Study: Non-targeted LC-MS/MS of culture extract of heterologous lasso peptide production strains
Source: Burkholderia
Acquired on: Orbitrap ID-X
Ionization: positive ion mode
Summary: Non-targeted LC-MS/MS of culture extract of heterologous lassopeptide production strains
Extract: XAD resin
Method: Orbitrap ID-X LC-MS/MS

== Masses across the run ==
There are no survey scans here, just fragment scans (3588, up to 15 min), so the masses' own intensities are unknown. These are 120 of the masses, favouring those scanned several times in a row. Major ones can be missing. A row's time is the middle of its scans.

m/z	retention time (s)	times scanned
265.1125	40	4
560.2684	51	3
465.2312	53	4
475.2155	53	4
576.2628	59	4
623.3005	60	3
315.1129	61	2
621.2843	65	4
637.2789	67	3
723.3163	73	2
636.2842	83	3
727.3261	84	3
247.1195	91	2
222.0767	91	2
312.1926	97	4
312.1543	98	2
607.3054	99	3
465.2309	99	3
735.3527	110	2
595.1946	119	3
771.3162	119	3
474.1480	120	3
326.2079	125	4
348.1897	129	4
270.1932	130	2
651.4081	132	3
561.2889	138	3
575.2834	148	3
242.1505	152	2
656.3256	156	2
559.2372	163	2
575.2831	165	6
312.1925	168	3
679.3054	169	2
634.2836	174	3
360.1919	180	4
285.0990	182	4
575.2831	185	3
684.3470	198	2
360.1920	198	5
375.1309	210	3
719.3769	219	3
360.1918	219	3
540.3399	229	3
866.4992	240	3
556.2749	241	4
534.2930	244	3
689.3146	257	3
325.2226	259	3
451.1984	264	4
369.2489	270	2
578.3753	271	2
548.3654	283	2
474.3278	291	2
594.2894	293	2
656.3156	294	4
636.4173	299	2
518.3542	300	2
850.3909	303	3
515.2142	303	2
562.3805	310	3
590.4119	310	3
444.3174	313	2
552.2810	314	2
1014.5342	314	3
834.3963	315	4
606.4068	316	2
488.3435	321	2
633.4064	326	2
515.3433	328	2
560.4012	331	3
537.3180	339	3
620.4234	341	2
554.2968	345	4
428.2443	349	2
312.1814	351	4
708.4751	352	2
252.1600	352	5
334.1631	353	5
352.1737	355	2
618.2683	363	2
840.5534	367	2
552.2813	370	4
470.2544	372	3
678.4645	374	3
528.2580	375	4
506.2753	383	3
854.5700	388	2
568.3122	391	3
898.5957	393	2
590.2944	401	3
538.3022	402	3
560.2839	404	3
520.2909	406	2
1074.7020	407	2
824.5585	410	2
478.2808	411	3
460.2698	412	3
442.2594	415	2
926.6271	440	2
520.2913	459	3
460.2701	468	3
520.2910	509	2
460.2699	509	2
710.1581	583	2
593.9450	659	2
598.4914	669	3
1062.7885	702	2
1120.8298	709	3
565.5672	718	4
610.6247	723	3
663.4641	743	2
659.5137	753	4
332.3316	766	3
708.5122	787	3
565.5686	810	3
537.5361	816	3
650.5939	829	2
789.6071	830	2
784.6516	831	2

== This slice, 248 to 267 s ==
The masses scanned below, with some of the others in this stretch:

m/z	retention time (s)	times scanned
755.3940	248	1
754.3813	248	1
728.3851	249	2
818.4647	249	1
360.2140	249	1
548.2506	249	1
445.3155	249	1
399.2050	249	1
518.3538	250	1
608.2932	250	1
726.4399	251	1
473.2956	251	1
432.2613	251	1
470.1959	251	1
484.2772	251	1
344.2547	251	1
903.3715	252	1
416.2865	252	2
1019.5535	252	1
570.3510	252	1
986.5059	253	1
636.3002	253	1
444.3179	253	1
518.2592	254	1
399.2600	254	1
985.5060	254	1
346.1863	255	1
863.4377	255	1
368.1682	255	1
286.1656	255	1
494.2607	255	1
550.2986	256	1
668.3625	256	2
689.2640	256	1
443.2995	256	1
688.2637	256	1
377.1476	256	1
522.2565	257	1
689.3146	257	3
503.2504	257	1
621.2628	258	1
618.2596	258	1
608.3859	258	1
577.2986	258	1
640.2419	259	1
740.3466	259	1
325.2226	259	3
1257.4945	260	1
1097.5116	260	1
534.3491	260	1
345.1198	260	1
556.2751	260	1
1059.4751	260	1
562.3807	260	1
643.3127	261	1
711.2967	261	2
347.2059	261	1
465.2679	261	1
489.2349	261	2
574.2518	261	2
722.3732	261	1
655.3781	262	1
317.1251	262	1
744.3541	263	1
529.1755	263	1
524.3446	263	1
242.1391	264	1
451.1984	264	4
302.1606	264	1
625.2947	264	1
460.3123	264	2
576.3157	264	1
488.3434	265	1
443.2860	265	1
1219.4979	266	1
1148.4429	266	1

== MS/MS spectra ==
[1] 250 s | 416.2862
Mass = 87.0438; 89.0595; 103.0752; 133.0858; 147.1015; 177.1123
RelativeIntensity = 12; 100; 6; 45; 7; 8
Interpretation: C18H42NO9+; most likely C18H38O9 as [M+NH4]+. No structure assigned. Confidence 0.98. Class: Organooxygen compounds.
Peaks: m/z 87.0438 C4H7O2+; m/z 89.0595 C4H9O2+; m/z 103.0752 C5H11O2+; m/z 147.1015 C7H15O3+; m/z 177.1123 C8H17O4+
Ranked candidates for C18H38O9 [M+NH4]+: CC(O)COC(C)COCCOCCOCCOCCOCCOCCO (in silico) (13%); COCCOCCOCCOCCOCCOCCOCCOCCCO (5%); COCCOCCOCCOCCOCCOCCOCCOCCOC (5%); CC(CO)OCC(C)OCCOCCOCCOCCOCCOCCO (in silico) (3%); not listed (74%)

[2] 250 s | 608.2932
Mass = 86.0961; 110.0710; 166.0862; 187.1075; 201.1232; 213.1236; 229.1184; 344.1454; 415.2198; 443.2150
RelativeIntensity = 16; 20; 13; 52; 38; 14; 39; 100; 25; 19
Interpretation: C28H42N5O10+; most likely C28H41N5O10 as [M+H]+. No structure assigned. Confidence 0.99. Class: Carboxylic acids and derivatives.
Peaks: m/z 86.0961 C5H12N+; m/z 110.0710 C5H8N3+; m/z 166.0862 C9H12NO2+; m/z 187.1075 C8H15N2O3+; m/z 201.1232 C9H17N2O3+; m/z 213.1236 C10H17N2O3+; m/z 229.1184 C10H17N2O4+; m/z 344.1454 C14H22N3O7+; m/z 415.2198 C18H31N4O7+

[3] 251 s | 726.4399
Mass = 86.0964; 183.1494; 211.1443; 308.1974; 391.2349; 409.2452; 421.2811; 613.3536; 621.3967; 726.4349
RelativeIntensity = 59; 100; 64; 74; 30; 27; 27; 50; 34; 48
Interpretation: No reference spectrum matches. Formula: undetermined. Low-mass fragments fit 86.0964 C5H12N+.

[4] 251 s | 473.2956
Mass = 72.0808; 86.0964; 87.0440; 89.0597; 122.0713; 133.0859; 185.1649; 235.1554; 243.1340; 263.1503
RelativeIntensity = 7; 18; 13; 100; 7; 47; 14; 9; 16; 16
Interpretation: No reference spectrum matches. Formula: undetermined. Low-mass fragments fit 122.0713 C6H8N3+, 89.0597 C4H9O2+, 87.0440 C4H7O2+, 86.0964 C5H12N+, 72.0808 C4H10N+.

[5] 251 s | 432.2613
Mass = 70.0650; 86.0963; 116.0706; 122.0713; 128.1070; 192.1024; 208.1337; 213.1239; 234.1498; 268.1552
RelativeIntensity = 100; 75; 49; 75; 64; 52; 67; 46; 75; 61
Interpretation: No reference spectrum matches. Formula: undetermined. Low-mass fragments fit 128.1070 C7H14NO+, 122.0713 C6H8N3+, 116.0706 C5H10NO2+, 86.0963 C5H12N+, 70.0650 C4H8N+.

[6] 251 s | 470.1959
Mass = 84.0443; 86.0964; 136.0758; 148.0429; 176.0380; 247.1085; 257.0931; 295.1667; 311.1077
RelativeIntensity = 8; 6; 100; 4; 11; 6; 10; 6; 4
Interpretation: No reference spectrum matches. Formula: undetermined. Low-mass fragments fit 136.0758 C8H10NO+, 86.0964 C5H12N+, 84.0443 C4H6NO+.

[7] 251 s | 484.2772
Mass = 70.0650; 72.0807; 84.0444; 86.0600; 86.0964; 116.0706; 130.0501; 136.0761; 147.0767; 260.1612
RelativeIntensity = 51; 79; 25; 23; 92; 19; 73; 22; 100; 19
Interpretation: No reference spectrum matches. Formula candidates: C22H38N5O7+, score 0.21. Low-mass fragments fit 147.0767 C5H11N2O3+, 136.0761 C8H10NO+, 130.0501 C5H8NO3+, 116.0706 C5H10NO2+, 86.0964 C5H12N+, 86.0600 C4H8NO+, 84.0444 C4H6NO+, 72.0807 C4H10N+, 70.0650 C4H8N+.

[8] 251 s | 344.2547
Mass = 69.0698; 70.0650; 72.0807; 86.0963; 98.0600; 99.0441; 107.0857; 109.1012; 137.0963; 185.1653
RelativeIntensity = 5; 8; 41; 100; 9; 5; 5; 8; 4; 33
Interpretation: C17H34N3O4+; most likely C17H33N3O4 as [M+H]+. No structure assigned. Confidence 0.95.
Peaks: m/z 69.0698 C5H9+; m/z 70.0650 C4H8N+; m/z 72.0807 C4H10N+; m/z 86.0963 C5H12N+; m/z 98.0600 C5H8NO+; m/z 99.0441 C5H7O2+; m/z 107.0857 C8H11+; m/z 109.1012 C8H13+; m/z 137.0963 C9H13O+; m/z 185.1653 C10H21N2O+

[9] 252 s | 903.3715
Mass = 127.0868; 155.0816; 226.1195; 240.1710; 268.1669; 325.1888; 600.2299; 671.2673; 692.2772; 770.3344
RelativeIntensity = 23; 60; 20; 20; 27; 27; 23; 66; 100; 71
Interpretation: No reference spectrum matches. Formula: undetermined. Low-mass fragments fit 155.0816 C7H11N2O2+, 127.0868 C6H11N2O+.

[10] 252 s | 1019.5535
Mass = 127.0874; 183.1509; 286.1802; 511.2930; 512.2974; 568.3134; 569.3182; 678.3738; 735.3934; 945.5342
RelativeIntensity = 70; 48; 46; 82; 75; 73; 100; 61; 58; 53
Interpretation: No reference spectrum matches. Formula: undetermined.

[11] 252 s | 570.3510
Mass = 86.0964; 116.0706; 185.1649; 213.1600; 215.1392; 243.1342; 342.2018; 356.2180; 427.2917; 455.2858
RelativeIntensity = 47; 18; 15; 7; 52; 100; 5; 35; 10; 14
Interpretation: C27H48N5O8+; most likely C27H47N5O8 as [M+H]+. No structure assigned. Confidence 0.99.
Peaks: m/z 86.0964 C5H12N+; m/z 116.0706 C5H10NO2+; m/z 185.1649 C10H21N2O+; m/z 213.1600 C11H21N2O2+; m/z 215.1392 C10H19N2O3+; m/z 243.1342 C11H19N2O4+; m/z 342.2018 C16H28N3O5+; m/z 356.2180 C17H30N3O5+; m/z 427.2917 C21H39N4O5+; m/z 455.2858 C22H39N4O6+

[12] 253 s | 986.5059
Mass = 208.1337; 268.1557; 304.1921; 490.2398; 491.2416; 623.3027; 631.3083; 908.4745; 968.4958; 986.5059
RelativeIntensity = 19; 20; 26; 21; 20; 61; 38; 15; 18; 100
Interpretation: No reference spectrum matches. Formula: undetermined. Neutral losses: H2O to 968.4958.

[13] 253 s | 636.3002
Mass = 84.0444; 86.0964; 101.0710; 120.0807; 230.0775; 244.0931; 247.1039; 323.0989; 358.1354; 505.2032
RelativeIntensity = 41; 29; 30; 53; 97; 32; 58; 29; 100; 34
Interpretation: C28H42N7O10+; most likely C28H41N7O10 as [M+H]+. No structure assigned. Confidence 0.99. Class: Polypeptides.
Peaks: m/z 84.0444 C4H6NO+; m/z 86.0964 C5H12N+; m/z 101.0710 C4H9N2O+; m/z 120.0807 C8H10N+; m/z 230.0775 C8H12N3O5+; m/z 244.0931 C9H14N3O5+; m/z 247.1039 C8H15N4O5+; m/z 323.0989 C13H15N4O6+; m/z 358.1354 C13H20N5O7+; m/z 505.2032 C22H29N6O8+

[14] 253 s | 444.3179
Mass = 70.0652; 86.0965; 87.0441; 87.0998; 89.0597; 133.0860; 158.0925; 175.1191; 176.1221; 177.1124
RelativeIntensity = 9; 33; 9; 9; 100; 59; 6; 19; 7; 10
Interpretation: Tentative composition C20H46NO9+. Confidence 0.56.
Peaks: m/z 70.0652 C4H8N+; m/z 86.0965 C5H12N+; m/z 87.0441 C4H7O2+; m/z 89.0597 C4H9O2+; m/z 177.1124 C8H17O4+

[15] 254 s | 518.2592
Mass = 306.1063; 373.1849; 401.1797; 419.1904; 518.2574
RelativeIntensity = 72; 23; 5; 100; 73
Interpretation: C23H37N5NaO7+; most likely C23H37N5O7 as [M+Na]+. No structure assigned. Confidence 0.98. Class: Polypeptides.
Peaks: m/z 306.1063 C12H17N3NaO5+; m/z 373.1849 C17H26N4NaO4+; m/z 401.1797 C18H26N4NaO5+; m/z 419.1904 C18H28N4NaO6+; m/z 518.2574 C23H37N5NaO7+ (precursor)
Ranked candidates for C23H37N5O7 [M+Na]+: CCC(C)C(NC(=O)C1CCCN1C(=O)CNC(=O)C1CCC(=O)N1)C(=O)NC(C(=O)O)C(C)C (in silico) (15%); CC(C)CC(NC(=O)C1CCCN1C(=O)CNC(=O)C1CCC(=O)N1)C(=O)NC(C(=O)O)C(C)C (in silico) (7%); not listed (78%)

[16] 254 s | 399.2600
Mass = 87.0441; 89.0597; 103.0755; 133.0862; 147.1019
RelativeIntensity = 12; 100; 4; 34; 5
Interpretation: Elutes with scan 1, and the two masses fit one molecule, C18H38O9, as [M+NH4]+ there and [M+H]+ here. The ion is then C18H39O9+.
Peaks: m/z 87.0441 C4H7O2+; m/z 89.0597 C4H9O2+; m/z 103.0755 C5H11O2+; m/z 147.1019 C7H15O3+

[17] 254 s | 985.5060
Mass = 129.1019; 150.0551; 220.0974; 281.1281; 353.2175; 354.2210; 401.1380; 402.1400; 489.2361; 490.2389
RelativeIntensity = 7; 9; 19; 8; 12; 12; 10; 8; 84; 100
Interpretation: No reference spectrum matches. Formula: undetermined. Low-mass fragments fit 129.1019 C6H13N2O+.

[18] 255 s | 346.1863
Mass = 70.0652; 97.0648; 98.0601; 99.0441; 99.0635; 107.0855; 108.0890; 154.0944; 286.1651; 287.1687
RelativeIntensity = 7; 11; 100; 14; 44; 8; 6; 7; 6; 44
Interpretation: C16H28NO7+; most likely C16H27NO7 as [M+H]+. No structure assigned. A better scan would help confirm this. Confidence 0.75.
Peaks: m/z 70.0652 C4H8N+; m/z 97.0648 C6H9O+; m/z 98.0601 C5H8NO+; m/z 99.0441 C5H7O2+; m/z 107.0855 C8H11+; m/z 286.1651 C14H24NO5+

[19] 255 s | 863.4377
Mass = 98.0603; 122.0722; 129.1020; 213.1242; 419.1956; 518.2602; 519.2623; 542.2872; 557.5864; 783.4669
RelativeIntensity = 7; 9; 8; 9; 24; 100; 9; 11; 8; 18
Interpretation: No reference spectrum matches. Formula: undetermined. Low-mass fragments fit 129.1020 C6H13N2O+, 98.0603 C5H8NO+.

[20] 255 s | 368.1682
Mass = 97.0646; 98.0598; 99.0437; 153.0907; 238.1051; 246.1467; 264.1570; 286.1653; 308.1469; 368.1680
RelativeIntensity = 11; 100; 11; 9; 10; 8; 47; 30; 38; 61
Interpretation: Elutes with scan 18, and together they fit one molecule, C16H27NO7, as [M+H]+ there and [M+Na]+ here. That would make the ion C16H27NNaO7+.
Peaks: m/z 97.0646 C6H9O+; m/z 98.0598 C5H8NO+; m/z 99.0437 C5H7O2+; m/z 153.0907 C9H13O2+; m/z 238.1051 C10H17NNaO4+; m/z 246.1467 C13H21NNaO2+; m/z 264.1570 C13H23NNaO3+; m/z 286.1653 C14H24NO5+; m/z 308.1469 C14H23NNaO5+; m/z 368.1680 C16H27NNaO7+ (precursor)

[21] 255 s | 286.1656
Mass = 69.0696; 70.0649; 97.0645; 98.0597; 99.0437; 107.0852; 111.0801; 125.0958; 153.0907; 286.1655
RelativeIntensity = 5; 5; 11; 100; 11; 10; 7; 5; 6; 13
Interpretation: The ion is C14H24NO5+. Confidence 0.98.
Peaks: m/z 69.0696 C5H9+; m/z 70.0649 C4H8N+; m/z 97.0645 C6H9O+; m/z 98.0597 C5H8NO+; m/z 99.0437 C5H7O2+; m/z 107.0852 C8H11+; m/z 111.0801 C7H11O+; m/z 125.0958 C8H13O+; m/z 153.0907 C9H13O2+; m/z 286.1655 C14H24NO5+ (precursor)

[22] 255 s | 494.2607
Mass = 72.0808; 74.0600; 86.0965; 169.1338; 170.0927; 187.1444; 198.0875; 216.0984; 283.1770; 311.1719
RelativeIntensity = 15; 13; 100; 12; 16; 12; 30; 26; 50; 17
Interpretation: Tentative composition C23H36N5O7+. Another ion of the same compound would help confirm this. Confidence 0.54.
Peaks: m/z 72.0808 C4H10N+; m/z 74.0600 C3H8NO+; m/z 86.0965 C5H12N+; m/z 169.1338 C9H17N2O+; m/z 170.0927 C7H12N3O2+; m/z 187.1444 C9H19N2O2+; m/z 198.0875 C8H12N3O3+; m/z 216.0984 C8H14N3O4+; m/z 283.1770 C13H23N4O3+; m/z 311.1719 C14H23N4O4+

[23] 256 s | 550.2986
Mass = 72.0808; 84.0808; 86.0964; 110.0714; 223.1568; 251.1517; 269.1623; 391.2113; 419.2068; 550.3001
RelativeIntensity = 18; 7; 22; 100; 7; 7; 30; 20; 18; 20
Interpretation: C25H40N7O7+; most likely C25H39N7O7 as [M+H]+. No structure assigned. Confidence 0.85.
Peaks: m/z 72.0808 C4H10N+; m/z 84.0808 C5H10N+; m/z 86.0964 C5H12N+; m/z 110.0714 C5H8N3+; m/z 269.1623 C14H23NO4+•; m/z 550.3001 C25H40N7O7+ (precursor)

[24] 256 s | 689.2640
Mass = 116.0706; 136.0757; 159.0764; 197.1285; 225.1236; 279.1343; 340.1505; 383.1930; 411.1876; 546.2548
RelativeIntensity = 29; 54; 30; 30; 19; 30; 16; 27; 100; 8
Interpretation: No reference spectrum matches. Formula: undetermined. Low-mass fragments fit 159.0764 C6H11N2O3+, 136.0757 C8H10NO+, 116.0706 C5H10NO2+.

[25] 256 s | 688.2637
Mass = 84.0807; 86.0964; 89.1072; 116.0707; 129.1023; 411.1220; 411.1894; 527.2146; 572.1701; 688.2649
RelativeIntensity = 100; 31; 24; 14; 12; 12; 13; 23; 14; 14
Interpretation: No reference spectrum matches. Formula: undetermined. Low-mass fragments fit 129.1023 C6H13N2O+, 116.0707 C5H10NO2+, 89.1072 C4H13N2+, 86.0964 C5H12N+, 84.0807 C5H10N+.

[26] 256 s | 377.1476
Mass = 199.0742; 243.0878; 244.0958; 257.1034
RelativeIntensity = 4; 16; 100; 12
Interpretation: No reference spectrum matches. Formula candidates: C17H21N4O6+, score 0.09.

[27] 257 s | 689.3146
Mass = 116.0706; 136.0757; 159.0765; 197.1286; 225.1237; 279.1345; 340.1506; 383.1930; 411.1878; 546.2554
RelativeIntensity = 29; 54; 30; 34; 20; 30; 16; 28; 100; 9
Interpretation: C32H45N6O11+; most likely C32H44N6O11 as [M+H]+. No structure assigned. Confidence 0.98. Class: Polypeptides.
Peaks: m/z 116.0706 C5H10NO2+; m/z 136.0757 C8H10NO+; m/z 159.0765 C6H11N2O3+; m/z 197.1286 C10H17N2O2+; m/z 225.1237 C11H17N2O3+; m/z 340.1506 C15H22N3O6+; m/z 383.1930 C17H27N4O6+; m/z 411.1878 C18H27N4O7+; m/z 546.2554 C26H36N5O8+

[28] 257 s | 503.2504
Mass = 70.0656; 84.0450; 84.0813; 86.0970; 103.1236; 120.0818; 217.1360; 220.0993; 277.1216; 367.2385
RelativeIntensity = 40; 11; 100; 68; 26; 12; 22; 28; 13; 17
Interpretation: C25H35N4O7+; most likely C25H34N4O7 as [M+H]+. No structure assigned. Confidence 0.93. Class: Benzene and substituted derivatives.
Peaks: m/z 70.0656 C4H8N+; m/z 84.0450 C4H6NO+; m/z 84.0813 C5H10N+; m/z 86.0970 C5H12N+; m/z 103.1236 C5H15N2+; m/z 120.0818 C8H10N+; m/z 220.0993 C15H12N2+•; m/z 277.1216 C19H17O2+; m/z 367.2385 C23H31N2O2+
Ranked candidates for C25H34N4O7 [M+H]+: NCCCCCNC(=O)C(CCCCNC(=O)c1cccc(O)c1O)NC(=O)c1cccc(O)c1O (in silico) (12%); CNCCCCNC(=O)C(CCCCNC(=O)c1cccc(O)c1O)NC(=O)c1cccc(O)c1O (in silico) (8%); not listed (80%)

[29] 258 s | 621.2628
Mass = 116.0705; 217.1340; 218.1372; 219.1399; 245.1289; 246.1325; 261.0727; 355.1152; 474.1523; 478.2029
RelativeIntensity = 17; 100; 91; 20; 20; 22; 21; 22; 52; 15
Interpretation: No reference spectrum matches. Formula: undetermined. Low-mass fragments fit 116.0705 C5H10NO2+.

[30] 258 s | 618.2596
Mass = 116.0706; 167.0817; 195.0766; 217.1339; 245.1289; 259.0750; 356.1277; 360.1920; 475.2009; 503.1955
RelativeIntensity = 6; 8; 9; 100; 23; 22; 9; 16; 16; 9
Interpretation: C29H40N5O8S+; most likely C29H39N5O8S as [M+H]+. No structure assigned. Confidence 0.95. Class: Polypeptides.
Peaks: m/z 116.0706 C5H10NO2+; m/z 167.0817 C8H11N2O2+; m/z 195.0766 C9H11N2O3+; m/z 217.1339 C13H17N2O+; m/z 245.1289 C14H17N2O2+; m/z 356.1277 C15H22N3O5S+; m/z 475.2009 C23H31N4O5S+; m/z 503.1955 C24H31N4O6S+
Ranked candidates for C29H39N5O8S [M+H]+: CS(=O)CCC(NC(=O)C1CCC(=O)N1)C(=O)N1CCCC1C(=O)NC(Cc1ccccc1)C(=O)N1CCCC1C(=O)O (in silico) (12%); not listed (88%)

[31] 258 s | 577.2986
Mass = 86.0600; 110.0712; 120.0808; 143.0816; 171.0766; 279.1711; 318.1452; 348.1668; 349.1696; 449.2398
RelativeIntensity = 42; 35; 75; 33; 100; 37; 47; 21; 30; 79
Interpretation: C27H41N6O8+; most likely C27H40N6O8 as [M+H]+. No structure assigned. Confidence 0.90. Class: Carboxylic acids and derivatives.
Peaks: m/z 86.0600 C4H8NO+; m/z 110.0712 C5H8N3+; m/z 120.0808 C8H10N+; m/z 143.0816 C6H11N2O2+; m/z 171.0766 C7H11N2O3+; m/z 279.1711 C15H23N2O3+; m/z 318.1452 C16H20N3O4+; m/z 348.1668 C16H22N5O4+; m/z 449.2398 C22H33N4O6+

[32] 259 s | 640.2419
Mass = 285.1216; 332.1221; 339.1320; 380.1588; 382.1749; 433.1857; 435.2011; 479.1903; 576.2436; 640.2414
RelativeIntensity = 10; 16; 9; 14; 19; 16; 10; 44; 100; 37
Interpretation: Comes out with scan 30, and the two masses fit one molecule, C29H39N5O8S, as [M+H]+ there and [M+Na]+ here. The ion is then C29H39N5NaO8S+.
Peaks: m/z 285.1216 C14H18N2NaO3+; m/z 576.2436 C28H35N5NaO7+; m/z 640.2414 C29H39N5NaO8S+ (precursor)

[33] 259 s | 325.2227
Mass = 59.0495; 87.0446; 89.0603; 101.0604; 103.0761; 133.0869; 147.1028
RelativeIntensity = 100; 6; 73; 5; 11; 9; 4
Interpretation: C15H33O7+; most likely C15H32O7 as [M+H]+. No structure assigned. Confidence 0.98. Class: Organooxygen compounds.
Peaks: m/z 59.0495 C3H7O+; m/z 87.0446 C4H7O2+; m/z 89.0603 C4H9O2+; m/z 101.0604 C5H9O2+; m/z 103.0761 C5H11O2+
Ranked candidates for C15H32O7 [M+H]+: OCCCOCCCOCCCOCCOCCOCCO (in silico) (6%); CCOCCOCCOCCOCCOCCOCCOC (5%); COCCOCCCOCCOCCOCCOCCOC (in silico) (3%); not listed (86%)

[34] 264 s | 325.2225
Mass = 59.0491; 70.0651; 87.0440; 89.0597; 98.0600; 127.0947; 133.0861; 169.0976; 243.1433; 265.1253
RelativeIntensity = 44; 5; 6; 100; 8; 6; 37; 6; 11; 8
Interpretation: C15H33O7+; most likely C15H32O7 as [M+H]+. No structure assigned. Confidence 0.93. Class: Organooxygen compounds.
Peaks: m/z 59.0491 C3H7O+; m/z 87.0440 C4H7O2+; m/z 89.0597 C4H9O2+

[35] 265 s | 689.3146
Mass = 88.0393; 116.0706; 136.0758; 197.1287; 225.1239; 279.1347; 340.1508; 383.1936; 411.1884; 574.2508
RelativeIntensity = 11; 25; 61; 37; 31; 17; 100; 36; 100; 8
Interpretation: C32H45N6O11+; most likely C32H44N6O11 as [M+H]+. No structure assigned. Confidence 0.98.
Peaks: m/z 88.0393 C3H6NO2+; m/z 116.0706 C5H10NO2+; m/z 136.0758 C8H10NO+; m/z 197.1287 C10H17N2O2+; m/z 225.1239 C11H17N2O3+; m/z 340.1508 C15H22N3O6+; m/z 383.1936 C17H27N4O6+; m/z 411.1884 C18H27N4O7+; m/z 574.2508 C27H36N5O9+

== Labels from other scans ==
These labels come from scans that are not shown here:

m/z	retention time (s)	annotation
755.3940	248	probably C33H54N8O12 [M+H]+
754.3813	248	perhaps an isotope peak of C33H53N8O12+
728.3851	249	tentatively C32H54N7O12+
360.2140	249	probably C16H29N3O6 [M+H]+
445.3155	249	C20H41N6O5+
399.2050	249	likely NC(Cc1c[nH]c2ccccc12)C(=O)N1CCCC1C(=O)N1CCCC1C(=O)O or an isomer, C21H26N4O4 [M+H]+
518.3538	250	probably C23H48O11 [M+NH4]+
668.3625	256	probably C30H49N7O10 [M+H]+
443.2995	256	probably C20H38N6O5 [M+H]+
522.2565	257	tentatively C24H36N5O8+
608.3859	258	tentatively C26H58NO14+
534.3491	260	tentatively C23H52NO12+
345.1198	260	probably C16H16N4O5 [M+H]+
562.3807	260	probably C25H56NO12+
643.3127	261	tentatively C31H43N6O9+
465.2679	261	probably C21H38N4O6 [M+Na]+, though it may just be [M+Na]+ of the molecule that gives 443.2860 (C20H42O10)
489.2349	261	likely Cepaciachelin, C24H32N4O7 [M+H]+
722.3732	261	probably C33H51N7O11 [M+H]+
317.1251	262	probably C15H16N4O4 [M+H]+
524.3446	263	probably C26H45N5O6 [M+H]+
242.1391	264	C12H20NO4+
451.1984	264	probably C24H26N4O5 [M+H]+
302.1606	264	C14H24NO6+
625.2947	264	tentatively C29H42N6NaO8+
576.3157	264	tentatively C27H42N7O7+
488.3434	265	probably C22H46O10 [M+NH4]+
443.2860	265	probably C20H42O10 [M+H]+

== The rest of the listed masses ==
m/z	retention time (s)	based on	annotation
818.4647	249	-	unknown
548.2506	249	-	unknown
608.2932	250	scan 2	probably C28H41N5O10 [M+H]+
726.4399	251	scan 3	unknown
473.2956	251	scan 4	unknown
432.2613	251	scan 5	unknown
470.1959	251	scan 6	unknown
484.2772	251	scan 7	unknown
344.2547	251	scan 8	probably C17H33N3O4 [M+H]+
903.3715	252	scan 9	unknown
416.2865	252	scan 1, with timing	probably [M+NH4]+ of the molecule that gives 399.2600 (C18H38O9)
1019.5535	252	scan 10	unknown
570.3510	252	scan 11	probably C27H47N5O8 [M+H]+
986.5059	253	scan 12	unknown
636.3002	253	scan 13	probably C28H41N7O10 [M+H]+
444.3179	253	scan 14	tentatively C20H46NO9+
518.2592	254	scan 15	probably C23H37N5O7 [M+Na]+
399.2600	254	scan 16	probably C18H38O9 [M+H]+
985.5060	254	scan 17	unknown
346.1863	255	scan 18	probably C16H27NO7 [M+H]+
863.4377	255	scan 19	unknown
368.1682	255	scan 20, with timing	probably [M+Na]+ of the molecule that gives 346.1863 (C16H27NO7)
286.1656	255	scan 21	C14H24NO5+
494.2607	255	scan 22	tentatively C23H36N5O7+
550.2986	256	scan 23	probably C25H39N7O7 [M+H]+
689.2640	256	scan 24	unknown
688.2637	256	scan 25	unknown
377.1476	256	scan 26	unknown
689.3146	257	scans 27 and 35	probably C32H44N6O11 [M+H]+
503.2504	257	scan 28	probably C25H34N4O7 [M+H]+
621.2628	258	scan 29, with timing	probably [M+2Na-H]+ of the molecule that gives 577.2986 (C27H40N6O8)
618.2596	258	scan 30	probably C29H39N5O8S [M+H]+
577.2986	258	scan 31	probably C27H40N6O8 [M+H]+
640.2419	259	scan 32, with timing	probably [M+Na]+ of the molecule that gives 618.2596 (C29H39N5O8S)
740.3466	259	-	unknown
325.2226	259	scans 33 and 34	probably C15H32O7 [M+H]+
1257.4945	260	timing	probably [2M+Na]+ of the molecule that gives 618.2596 (C29H39N5O8S)
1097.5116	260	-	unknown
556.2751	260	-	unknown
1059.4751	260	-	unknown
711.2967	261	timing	probably [M+Na]+ of the molecule that gives 689.3146 (C32H44N6O11)
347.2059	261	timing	probably [M+Na]+ of the molecule that gives 325.2226 (C15H32O7)
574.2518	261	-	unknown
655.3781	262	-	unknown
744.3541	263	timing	probably [M+Na]+ of the molecule that gives 722.3732 (C33H51N7O11)
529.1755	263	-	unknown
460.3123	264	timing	probably [M+NH4]+ of the molecule that gives 443.2860 (C20H42O10)
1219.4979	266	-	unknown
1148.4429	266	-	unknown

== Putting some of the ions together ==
- At 254 s, 2 masses probably come from one molecule, C18H38O9: 399.2600 [M+H]+ and 416.2865 [M+NH4]+.
- At 255 s, 2 masses probably come from one molecule, C16H27NO7: 346.1863 [M+H]+ and 368.1682 [M+Na]+.
- At 257 s, 2 masses probably come from one molecule, C32H44N6O11: 689.3146 [M+H]+ and 711.2967 [M+Na]+.
- At 258 s, 3 masses probably come from one molecule, C29H39N5O8S: 618.2596 [M+H]+, 640.2419 [M+Na]+ and 1257.4945 [2M+Na]+.
- At 258 s, 2 masses probably come from one molecule, C27H40N6O8: 577.2986 [M+H]+ and 621.2628 [M+2Na-H]+.
- At 259 s, 2 masses probably come from one molecule, C15H32O7: 325.2226 [M+H]+ and 347.2059 [M+Na]+.
- At 261 s, 2 masses probably come from one molecule, C33H51N7O11: 722.3732 [M+H]+ and 744.3541 [M+Na]+.
- At 265 s, 2 masses probably come from one molecule, C20H42O10: 443.2860 [M+H]+ and 460.3123 [M+NH4]+.